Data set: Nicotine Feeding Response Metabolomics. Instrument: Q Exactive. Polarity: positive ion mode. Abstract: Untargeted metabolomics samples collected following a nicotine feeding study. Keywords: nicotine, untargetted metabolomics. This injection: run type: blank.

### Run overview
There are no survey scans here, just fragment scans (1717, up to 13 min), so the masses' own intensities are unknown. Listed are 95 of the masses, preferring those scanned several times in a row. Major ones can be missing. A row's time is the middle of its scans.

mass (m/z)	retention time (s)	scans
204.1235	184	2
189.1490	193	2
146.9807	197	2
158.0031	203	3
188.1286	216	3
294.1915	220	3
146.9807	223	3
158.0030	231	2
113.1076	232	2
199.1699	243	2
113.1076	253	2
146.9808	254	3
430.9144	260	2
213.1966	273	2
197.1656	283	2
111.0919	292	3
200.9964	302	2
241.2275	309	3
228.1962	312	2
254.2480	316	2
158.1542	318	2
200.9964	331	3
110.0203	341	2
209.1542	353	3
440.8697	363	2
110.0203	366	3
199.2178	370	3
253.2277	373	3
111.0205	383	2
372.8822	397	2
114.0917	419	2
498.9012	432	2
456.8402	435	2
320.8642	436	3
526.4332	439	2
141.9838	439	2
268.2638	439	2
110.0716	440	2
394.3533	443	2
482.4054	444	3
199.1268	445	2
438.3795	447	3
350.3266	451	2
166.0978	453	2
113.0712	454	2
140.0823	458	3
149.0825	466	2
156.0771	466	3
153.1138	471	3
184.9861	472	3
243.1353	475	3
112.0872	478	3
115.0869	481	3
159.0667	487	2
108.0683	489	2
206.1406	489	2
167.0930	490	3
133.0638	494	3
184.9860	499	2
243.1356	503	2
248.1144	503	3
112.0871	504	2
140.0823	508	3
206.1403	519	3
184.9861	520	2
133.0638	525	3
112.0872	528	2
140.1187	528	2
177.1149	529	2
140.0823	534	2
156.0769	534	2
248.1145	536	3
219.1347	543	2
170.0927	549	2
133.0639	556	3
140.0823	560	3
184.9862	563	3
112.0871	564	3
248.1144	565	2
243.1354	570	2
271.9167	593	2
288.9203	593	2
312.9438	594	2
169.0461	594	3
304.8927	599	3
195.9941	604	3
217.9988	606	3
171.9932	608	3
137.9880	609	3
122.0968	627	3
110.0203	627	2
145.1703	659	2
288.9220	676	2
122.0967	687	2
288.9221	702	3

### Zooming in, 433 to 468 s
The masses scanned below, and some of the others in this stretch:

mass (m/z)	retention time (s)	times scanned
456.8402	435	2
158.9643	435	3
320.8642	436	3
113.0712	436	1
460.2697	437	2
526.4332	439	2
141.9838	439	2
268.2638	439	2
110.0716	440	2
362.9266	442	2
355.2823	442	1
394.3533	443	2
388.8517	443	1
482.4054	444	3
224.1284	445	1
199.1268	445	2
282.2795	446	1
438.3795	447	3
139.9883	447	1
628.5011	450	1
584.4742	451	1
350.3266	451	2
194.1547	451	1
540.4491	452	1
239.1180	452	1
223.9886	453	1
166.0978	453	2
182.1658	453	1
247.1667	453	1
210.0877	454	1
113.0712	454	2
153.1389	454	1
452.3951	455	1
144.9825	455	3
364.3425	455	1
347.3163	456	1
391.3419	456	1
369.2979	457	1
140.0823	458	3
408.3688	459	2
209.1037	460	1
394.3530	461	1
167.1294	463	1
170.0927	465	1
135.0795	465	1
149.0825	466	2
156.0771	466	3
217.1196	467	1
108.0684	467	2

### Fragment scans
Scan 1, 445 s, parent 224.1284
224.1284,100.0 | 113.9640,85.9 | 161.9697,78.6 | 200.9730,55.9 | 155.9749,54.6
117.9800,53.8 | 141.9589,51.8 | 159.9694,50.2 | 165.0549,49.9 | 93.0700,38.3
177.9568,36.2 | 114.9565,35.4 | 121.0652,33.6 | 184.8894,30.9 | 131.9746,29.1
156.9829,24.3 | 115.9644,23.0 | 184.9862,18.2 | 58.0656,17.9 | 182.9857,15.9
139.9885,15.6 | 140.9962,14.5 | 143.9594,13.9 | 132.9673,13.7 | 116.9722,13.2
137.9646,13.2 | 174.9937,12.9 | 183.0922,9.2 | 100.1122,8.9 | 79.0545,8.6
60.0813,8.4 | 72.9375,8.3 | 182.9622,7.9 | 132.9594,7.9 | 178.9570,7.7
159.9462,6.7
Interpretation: Ion formula probably C12H18NO3+. Much of the strong signal is not assigned to this ion.

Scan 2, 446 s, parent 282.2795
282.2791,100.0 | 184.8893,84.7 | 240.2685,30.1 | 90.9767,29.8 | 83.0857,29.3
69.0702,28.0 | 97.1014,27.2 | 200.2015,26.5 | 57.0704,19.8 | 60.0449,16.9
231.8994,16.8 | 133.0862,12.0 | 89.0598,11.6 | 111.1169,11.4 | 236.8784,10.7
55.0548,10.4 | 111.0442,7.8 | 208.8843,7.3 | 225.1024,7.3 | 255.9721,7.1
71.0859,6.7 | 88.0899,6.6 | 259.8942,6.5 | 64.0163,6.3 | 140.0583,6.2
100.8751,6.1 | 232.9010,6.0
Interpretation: The ion is C18H36NO+.
Peak formulas, by exact mass:
  282.2791 precursor
  240.2685 C16H34N+ (loss of C2H2O)
  200.2015 C12H26NO+ (loss of C6H10)
  111.1169 C8H15+
  97.1014 C7H13+
  83.0857 C6H11+
  71.0859 C5H11+
  69.0702 C5H9+
  60.0449 C2H6NO+
  57.0704 C4H9+
  55.0548 C4H7+

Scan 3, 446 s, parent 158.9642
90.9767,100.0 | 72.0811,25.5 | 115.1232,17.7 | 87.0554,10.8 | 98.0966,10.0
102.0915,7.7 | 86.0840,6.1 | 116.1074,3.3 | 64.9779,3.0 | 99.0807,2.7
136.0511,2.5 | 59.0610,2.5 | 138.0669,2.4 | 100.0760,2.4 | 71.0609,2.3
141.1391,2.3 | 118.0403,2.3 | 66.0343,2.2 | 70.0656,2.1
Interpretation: Reads as salt cluster ion. A better scan would help confirm this.

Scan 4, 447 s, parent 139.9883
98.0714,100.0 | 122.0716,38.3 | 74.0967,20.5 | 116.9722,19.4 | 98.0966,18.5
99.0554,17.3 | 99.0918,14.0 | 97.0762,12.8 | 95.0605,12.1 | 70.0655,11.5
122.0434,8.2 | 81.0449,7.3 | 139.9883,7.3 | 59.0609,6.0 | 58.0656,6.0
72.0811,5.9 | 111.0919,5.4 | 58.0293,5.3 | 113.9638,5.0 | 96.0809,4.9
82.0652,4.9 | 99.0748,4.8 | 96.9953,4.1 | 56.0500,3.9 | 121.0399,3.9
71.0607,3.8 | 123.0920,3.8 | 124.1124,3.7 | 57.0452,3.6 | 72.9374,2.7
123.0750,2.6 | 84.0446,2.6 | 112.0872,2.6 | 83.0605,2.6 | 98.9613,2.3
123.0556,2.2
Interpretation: No annotation.

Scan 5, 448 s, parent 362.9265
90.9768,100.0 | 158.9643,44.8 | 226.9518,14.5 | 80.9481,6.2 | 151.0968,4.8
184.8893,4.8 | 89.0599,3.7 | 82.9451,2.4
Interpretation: Reads as salt cluster ion.

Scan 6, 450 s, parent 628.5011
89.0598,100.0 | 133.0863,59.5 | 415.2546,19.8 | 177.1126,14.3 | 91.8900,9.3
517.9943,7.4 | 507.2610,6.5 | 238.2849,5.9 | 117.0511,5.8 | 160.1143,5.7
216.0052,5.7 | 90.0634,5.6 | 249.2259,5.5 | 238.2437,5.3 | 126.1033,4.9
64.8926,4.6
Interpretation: [M+NH4]+ of C32H66O10; a weak lead is CCCCCCCCCCCCCCOCCOCCOCCOCCOCCOCCOCCOCCOCCO or something close to it. Likely class: Organooxygen compounds.
Peak formulas, by exact mass:
  415.2546 C18H39O10+
  177.1126 C8H17O4+
  133.0863 C6H13O3+
  89.0598 C4H9O2+

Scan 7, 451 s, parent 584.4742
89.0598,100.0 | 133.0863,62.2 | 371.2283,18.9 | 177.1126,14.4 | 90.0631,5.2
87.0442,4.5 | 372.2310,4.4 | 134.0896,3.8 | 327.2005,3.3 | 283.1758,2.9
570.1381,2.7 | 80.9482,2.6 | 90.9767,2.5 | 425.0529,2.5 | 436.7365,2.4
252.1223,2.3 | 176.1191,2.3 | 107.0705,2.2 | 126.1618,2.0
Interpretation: [M+NH4]+ of C30H62O9; a weak lead is CCCCCCCCCCCCCCOCCOCCOCCOCCOCCOCCOCCOCCO or something close to it. Likely class: Organooxygen compounds.
Peak formulas, by exact mass:
  371.2283 C16H35O9+
  177.1126 C8H17O4+
  133.0863 C6H13O3+
  89.0598 C4H9O2+
  87.0442 C4H7O2+

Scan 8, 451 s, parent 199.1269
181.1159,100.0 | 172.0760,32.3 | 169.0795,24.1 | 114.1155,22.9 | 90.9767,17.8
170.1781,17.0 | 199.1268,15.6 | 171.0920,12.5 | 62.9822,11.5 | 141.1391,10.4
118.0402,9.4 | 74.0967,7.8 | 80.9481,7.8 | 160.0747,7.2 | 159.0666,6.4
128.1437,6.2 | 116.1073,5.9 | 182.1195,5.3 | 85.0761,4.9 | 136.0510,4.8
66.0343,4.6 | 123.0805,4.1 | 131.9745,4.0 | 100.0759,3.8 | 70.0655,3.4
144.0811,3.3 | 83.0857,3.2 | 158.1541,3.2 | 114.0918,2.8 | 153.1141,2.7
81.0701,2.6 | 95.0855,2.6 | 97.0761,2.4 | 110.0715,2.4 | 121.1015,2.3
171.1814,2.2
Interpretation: Precursor loses H2O to 181.1159. Small ions: 141.1391 C8H17N2+, 74.0967 C4H12N+.

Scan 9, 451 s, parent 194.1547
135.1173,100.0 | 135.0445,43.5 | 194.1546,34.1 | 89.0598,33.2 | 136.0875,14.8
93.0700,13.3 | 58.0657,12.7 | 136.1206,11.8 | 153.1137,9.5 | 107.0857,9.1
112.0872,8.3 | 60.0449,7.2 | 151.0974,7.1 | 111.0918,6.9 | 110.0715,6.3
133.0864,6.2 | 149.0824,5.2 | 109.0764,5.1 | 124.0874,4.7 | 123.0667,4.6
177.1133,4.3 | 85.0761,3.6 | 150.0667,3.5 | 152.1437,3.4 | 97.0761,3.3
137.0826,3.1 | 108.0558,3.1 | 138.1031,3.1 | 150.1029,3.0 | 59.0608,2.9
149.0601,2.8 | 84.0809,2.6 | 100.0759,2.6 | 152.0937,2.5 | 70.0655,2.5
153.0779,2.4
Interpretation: C12H20NO+; most likely C12H19NO as [M+H]+. No structure assigned. A better scan would help confirm this.
Peak formulas, by exact mass:
  194.1546 precursor
  135.1173 C10H15+ (loss of C2H5NO)
  107.0857 C8H11+ (loss of C4H9NO)
  93.0700 C7H9+
  60.0449 C2H6NO+
  58.0657 C3H8N+

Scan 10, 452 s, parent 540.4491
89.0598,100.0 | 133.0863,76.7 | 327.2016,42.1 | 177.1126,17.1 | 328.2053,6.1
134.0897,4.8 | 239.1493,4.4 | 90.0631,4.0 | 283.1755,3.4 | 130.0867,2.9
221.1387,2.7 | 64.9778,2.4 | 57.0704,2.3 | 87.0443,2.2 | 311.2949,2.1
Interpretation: [M+NH4]+ of C28H58O8; a weak lead is CCCCCCCCCCCCCCOCCOCCOCCOCCOCCOCCOCCO or something close to it. Likely class: Organooxygen compounds.
Peak formulas, by exact mass:
  327.2016 C14H31O8+
  239.1493 C10H23O6+

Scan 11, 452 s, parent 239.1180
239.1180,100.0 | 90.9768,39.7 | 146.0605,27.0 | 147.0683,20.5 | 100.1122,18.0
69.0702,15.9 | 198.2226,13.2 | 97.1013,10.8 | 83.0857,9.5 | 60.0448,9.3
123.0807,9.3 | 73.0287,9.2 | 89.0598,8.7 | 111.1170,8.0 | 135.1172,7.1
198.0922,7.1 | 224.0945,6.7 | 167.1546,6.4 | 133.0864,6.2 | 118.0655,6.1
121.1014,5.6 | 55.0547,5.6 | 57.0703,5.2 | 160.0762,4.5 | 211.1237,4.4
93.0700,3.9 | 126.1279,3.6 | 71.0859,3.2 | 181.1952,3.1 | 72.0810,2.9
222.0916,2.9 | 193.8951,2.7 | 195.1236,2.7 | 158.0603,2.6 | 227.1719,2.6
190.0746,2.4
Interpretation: Ion formula probably C15H15N2O+. The call may need more than this one scan.

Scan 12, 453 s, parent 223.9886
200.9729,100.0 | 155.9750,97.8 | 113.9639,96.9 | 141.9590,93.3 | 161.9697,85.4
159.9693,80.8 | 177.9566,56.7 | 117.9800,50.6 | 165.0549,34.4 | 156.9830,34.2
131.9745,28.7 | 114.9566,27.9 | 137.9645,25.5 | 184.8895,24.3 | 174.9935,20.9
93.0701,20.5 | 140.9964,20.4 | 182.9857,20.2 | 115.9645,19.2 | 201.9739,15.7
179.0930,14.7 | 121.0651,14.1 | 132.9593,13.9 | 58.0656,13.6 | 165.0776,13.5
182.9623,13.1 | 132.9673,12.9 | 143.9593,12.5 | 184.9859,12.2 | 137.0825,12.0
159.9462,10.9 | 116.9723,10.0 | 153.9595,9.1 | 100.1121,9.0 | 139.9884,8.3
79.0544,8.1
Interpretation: Reads as inorganic or metal-containing ion.

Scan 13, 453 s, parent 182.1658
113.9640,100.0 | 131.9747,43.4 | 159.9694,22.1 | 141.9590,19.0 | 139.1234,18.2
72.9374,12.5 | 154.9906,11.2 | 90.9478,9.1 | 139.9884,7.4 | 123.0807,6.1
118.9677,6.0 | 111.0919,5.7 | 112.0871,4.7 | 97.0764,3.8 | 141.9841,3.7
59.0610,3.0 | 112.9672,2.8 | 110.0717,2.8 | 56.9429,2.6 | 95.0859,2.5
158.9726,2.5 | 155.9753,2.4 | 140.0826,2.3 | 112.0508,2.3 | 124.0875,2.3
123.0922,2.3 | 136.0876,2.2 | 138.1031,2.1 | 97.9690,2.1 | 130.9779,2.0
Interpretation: Ion formula probably C10H20N3+. The call may need more than this one scan. Much of the strong signal is not assigned to this ion.

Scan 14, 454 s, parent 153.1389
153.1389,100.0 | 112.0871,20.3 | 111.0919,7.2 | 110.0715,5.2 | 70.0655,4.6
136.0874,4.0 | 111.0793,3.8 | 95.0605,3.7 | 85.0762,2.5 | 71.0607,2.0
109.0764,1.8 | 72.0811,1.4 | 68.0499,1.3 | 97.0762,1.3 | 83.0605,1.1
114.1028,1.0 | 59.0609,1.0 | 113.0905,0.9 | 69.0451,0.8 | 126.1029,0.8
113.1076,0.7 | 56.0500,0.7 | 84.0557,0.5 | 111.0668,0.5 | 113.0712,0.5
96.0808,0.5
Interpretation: The ion is C9H17N2+.

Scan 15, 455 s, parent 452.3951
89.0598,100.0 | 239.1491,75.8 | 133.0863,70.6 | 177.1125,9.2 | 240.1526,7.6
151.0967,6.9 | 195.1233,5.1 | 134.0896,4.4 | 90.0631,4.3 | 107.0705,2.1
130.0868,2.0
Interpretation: [M+NH4]+ of C24H50O6; probably CCCCCCCCCCCCCCOCCOCCOCCOCCOCCO or a near isomer. Likely class: Organooxygen compounds.
Peak formulas, by exact mass:
  239.1491 C10H23O6+
  195.1233 C8H19O5+
  151.0967 C6H15O4+

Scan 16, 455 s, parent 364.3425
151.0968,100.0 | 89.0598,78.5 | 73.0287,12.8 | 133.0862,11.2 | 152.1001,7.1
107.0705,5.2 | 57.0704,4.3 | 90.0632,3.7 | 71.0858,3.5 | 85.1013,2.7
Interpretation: [M+NH4]+ of C20H42O4; a weak lead is 2-[2-(2-tetradecoxyethoxy)ethoxy]ethanol, CCCCCCCCCCCCCCOCCOCCOCCO or something close to it. Likely class: Organooxygen compounds.
Peak formulas, by exact mass:
  151.0968 C6H15O4+
  107.0705 C4H11O3+
  73.0287 C3H5O2+
  57.0704 C4H9+

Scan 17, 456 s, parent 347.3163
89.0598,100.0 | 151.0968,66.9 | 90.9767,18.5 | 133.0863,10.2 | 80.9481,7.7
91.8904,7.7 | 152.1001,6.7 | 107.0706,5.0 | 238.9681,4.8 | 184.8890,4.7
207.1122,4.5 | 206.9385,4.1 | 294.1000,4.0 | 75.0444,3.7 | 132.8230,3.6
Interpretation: Appears at about the same time as scan 16, and the two masses fit one molecule, C20H42O4, as [M+NH4]+ there and [M+H]+ here. [M+H]+ of C20H42O4; probably 2-[2-(2-tetradecoxyethoxy)ethoxy]ethanol, CCCCCCCCCCCCCCOCCOCCOCCO or a near isomer. Likely class: Organooxygen compounds.
Peak formulas, by exact mass:
  151.0968 C6H15O4+
  107.0706 C4H11O3+

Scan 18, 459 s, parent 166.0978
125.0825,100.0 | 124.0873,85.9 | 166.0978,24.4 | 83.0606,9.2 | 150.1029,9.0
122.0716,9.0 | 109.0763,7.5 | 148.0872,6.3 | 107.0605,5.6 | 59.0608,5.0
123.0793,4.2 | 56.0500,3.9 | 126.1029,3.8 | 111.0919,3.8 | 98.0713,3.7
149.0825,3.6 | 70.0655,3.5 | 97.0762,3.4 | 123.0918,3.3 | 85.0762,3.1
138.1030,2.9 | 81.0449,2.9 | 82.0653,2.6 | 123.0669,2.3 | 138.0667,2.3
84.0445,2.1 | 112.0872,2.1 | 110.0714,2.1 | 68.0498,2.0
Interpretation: The ion is C8H12N3O+. A better scan would help confirm this.

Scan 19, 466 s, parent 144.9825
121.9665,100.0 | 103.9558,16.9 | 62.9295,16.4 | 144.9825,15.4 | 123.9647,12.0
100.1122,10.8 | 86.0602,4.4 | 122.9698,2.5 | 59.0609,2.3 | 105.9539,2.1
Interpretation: Reads as inorganic or metal-containing ion.

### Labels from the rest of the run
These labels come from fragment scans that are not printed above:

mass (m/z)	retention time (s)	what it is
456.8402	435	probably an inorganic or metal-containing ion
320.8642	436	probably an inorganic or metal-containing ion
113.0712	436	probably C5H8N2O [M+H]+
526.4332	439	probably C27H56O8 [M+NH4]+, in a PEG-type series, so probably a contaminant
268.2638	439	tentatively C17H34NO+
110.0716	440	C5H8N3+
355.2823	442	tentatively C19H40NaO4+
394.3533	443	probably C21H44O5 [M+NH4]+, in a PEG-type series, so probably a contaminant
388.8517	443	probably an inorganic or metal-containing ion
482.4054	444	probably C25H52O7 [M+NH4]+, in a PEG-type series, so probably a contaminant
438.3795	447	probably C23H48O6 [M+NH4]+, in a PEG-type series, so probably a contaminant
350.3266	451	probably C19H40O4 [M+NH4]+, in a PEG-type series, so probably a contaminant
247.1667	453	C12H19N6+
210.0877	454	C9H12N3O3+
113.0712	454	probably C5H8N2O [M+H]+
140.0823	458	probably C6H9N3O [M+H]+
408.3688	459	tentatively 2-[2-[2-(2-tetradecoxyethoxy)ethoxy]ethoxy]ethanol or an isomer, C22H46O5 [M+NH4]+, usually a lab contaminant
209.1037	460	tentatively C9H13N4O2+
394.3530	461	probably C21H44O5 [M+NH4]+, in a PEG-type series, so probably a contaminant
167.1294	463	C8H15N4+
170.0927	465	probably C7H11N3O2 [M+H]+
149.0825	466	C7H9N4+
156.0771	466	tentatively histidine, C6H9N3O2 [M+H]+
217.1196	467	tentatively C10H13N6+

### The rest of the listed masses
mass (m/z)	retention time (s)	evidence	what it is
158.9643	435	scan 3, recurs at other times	probably a salt cluster ion (perhaps background, or a peak's tail)
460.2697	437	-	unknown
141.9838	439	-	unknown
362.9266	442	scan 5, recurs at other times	probably a salt cluster ion (perhaps background, or a peak's tail)
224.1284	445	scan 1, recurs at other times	tentatively C12H18NO3+ (the spectrum may be mixed) (perhaps background, or a peak's tail)
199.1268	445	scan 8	unknown
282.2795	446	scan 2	C18H36NO+
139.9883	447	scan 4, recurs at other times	unknown (perhaps background, or a peak's tail)
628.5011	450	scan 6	tentatively CCCCCCCCCCCCCCOCCOCCOCCOCCOCCOCCOCCOCCOCCO or an isomer, C32H66O10 [M+NH4]+, usually a lab contaminant
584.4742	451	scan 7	tentatively CCCCCCCCCCCCCCOCCOCCOCCOCCOCCOCCOCCOCCO or an isomer, C30H62O9 [M+NH4]+, usually a lab contaminant
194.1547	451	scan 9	probably C12H19NO [M+H]+
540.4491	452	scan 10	tentatively CCCCCCCCCCCCCCOCCOCCOCCOCCOCCOCCOCCO or an isomer, C28H58O8 [M+NH4]+, usually a lab contaminant
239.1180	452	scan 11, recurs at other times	tentatively C15H15N2O+ (perhaps background, or a peak's tail)
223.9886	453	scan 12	probably an inorganic or metal-containing ion
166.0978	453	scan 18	probably C8H12N3O+
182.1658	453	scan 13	tentatively C10H20N3+ (the spectrum may be mixed)
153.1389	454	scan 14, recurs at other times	probably C9H17N2+ (perhaps background, or a peak's tail)
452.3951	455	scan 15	likely CCCCCCCCCCCCCCOCCOCCOCCOCCOCCO or an isomer, C24H50O6 [M+NH4]+, usually a lab contaminant
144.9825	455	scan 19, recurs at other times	probably an inorganic or metal-containing ion (perhaps background, or a peak's tail)
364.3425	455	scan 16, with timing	probably [M+NH4]+ of the molecule that gives 347.3163 (likely 2-[2-(2-tetradecoxyethoxy)ethoxy]ethanol or an isomer), usually a lab contaminant
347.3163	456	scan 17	likely 2-[2-(2-tetradecoxyethoxy)ethoxy]ethanol or an isomer, C20H42O4 [M+H]+, usually a lab contaminant
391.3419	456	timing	probably [M+H]+ of the molecule that gives 408.3688 (C22H46O5), usually a lab contaminant
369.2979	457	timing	probably [M+Na]+ of the molecule that gives 347.3163 (likely 2-[2-(2-tetradecoxyethoxy)ethoxy]ethanol or an isomer), usually a lab contaminant
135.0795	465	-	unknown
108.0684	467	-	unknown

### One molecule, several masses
- At 456 s, 3 masses probably come from one molecule, likely 2-[2-(2-tetradecoxyethoxy)ethoxy]ethanol or an isomer (C20H42O4), usually a lab contaminant: 347.3163 [M+H]+, 369.2979 [M+Na]+ and 364.3425 [M+NH4]+.
- At 459 s, 2 masses probably come from one molecule, tentatively 2-[2-[2-(2-tetradecoxyethoxy)ethoxy]ethoxy]ethanol or an isomer (C22H46O5), usually a lab contaminant: 408.3688 [M+NH4]+ and 391.3419 [M+H]+.